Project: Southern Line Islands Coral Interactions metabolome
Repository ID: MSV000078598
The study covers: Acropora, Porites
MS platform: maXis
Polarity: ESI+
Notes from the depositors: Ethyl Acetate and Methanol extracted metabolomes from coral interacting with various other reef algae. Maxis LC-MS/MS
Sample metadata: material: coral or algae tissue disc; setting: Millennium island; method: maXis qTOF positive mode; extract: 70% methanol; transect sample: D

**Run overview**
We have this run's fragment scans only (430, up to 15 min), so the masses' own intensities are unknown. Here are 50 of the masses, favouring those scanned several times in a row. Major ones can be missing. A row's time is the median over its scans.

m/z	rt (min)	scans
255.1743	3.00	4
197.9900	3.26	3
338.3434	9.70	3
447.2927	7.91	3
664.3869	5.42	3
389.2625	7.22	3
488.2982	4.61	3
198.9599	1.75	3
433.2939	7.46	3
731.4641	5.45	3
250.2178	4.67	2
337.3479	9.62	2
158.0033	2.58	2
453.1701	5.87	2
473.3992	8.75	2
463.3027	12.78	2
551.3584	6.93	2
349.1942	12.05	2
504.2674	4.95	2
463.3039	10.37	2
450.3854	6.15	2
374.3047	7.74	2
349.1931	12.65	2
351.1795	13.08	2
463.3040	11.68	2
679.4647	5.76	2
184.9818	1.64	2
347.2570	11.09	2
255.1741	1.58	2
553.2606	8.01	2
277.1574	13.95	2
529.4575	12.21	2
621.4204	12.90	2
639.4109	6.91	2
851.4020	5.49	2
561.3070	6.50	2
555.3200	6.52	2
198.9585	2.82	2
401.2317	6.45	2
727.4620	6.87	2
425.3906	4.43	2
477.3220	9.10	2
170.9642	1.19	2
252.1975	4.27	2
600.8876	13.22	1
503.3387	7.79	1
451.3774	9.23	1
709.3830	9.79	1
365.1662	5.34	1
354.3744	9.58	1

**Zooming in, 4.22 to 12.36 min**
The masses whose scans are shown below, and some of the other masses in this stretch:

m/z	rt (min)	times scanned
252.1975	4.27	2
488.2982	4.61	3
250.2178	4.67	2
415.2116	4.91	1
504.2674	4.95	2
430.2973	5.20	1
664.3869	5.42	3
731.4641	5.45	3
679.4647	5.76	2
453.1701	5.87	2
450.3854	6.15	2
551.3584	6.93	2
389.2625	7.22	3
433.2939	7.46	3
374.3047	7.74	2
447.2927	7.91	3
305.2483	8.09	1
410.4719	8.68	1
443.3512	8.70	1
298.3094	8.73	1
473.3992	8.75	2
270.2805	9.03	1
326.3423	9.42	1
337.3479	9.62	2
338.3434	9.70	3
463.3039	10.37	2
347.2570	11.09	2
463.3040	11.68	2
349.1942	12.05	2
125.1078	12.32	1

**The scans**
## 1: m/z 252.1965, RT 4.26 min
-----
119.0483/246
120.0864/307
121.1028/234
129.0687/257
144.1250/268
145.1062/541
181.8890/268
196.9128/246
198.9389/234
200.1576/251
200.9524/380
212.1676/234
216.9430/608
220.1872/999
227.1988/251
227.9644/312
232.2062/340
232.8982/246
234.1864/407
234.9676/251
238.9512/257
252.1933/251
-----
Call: Tentative composition C15H26NO2+. Much of the strong signal is not assigned to this ion.

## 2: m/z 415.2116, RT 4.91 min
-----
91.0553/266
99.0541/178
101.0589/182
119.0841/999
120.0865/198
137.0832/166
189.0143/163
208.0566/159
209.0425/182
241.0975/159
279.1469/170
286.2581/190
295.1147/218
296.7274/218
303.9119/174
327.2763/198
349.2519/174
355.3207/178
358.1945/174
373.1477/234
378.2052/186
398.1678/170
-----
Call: Tentative composition C24H31O6+. Much of the strong signal is not assigned to this ion.

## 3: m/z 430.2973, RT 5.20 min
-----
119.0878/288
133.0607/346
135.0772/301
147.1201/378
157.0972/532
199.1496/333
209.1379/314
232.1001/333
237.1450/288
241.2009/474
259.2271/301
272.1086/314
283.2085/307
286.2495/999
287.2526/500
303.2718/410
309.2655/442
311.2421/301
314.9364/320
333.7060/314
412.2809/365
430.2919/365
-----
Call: Tentative composition C26H40NO4+. A better scan would help confirm this. Much of the strong signal is not assigned to this ion.

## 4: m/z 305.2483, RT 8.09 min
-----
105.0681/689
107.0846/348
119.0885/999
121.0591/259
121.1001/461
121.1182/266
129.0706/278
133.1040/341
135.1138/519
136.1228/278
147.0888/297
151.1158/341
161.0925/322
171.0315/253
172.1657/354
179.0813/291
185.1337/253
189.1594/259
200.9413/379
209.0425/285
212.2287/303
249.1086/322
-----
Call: Tentative composition C20H33O2+. A better scan would help confirm this. Much of the strong signal is not assigned to this ion.

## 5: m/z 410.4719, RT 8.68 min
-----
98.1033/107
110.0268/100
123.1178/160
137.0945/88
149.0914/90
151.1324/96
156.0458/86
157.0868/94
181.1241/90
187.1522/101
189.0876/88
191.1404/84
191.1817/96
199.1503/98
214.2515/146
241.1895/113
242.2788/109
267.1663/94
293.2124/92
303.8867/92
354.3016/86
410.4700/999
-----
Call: Tentative composition C28H60N+.

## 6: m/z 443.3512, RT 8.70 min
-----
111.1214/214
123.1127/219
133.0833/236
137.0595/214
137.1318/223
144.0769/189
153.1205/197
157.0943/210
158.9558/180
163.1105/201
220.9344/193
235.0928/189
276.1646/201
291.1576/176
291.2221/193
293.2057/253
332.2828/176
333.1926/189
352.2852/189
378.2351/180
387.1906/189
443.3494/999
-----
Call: Tentative composition C29H47O3+. Much of the strong signal is not assigned to this ion.

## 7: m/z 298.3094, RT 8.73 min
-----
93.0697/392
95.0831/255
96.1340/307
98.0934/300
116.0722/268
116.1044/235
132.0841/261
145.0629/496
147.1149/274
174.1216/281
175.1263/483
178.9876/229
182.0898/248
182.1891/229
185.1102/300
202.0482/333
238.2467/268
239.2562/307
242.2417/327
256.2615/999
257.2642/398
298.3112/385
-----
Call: Tentative composition C19H40NO+. Much of the strong signal is not assigned to this ion.

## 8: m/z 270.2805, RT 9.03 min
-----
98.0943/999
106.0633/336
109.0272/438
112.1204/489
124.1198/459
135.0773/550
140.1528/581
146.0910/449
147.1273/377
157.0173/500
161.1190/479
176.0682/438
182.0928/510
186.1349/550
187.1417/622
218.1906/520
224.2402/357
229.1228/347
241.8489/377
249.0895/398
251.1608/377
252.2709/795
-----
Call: Tentative composition C17H36NO+. A better scan would help confirm this. Much of the strong signal is not assigned to this ion.

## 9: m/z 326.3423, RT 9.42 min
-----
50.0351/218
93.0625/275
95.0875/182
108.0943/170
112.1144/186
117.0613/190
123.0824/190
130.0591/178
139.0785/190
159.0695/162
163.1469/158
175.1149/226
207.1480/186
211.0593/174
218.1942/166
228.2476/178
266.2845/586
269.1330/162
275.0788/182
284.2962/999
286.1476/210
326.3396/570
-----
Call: Tentative composition C21H44NO+. Much of the strong signal is not assigned to this ion.

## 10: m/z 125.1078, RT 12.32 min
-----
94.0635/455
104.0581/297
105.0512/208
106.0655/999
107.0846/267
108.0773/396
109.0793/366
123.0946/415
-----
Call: Tentative composition C7H13N2+. Much of the strong signal is not assigned to this ion.

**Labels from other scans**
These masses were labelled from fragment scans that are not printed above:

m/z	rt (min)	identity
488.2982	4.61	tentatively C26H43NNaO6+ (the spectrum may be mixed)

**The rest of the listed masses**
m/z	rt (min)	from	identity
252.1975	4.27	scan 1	tentatively C15H26NO2+ (the spectrum may be mixed)
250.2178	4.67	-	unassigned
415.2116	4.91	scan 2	tentatively C24H31O6+ (the spectrum may be mixed)
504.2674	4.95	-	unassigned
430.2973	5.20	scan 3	tentatively C26H40NO4+ (the spectrum may be mixed)
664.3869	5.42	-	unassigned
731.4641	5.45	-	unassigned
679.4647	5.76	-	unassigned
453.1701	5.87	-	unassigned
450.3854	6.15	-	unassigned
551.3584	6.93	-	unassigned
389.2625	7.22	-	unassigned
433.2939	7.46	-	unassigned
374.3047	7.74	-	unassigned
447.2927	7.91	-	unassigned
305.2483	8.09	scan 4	tentatively C20H33O2+ (the spectrum may be mixed)
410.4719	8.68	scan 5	tentatively C28H60N+
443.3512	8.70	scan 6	tentatively C29H47O3+ (the spectrum may be mixed)
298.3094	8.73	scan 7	tentatively C19H40NO+ (the spectrum may be mixed)
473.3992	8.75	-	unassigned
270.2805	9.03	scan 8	tentatively C17H36NO+ (the spectrum may be mixed)
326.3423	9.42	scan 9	tentatively C21H44NO+ (the spectrum may be mixed)
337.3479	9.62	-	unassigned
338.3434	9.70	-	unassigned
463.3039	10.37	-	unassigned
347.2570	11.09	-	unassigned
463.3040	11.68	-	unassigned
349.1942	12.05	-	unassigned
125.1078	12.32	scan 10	tentatively C7H13N2+ (the spectrum may be mixed)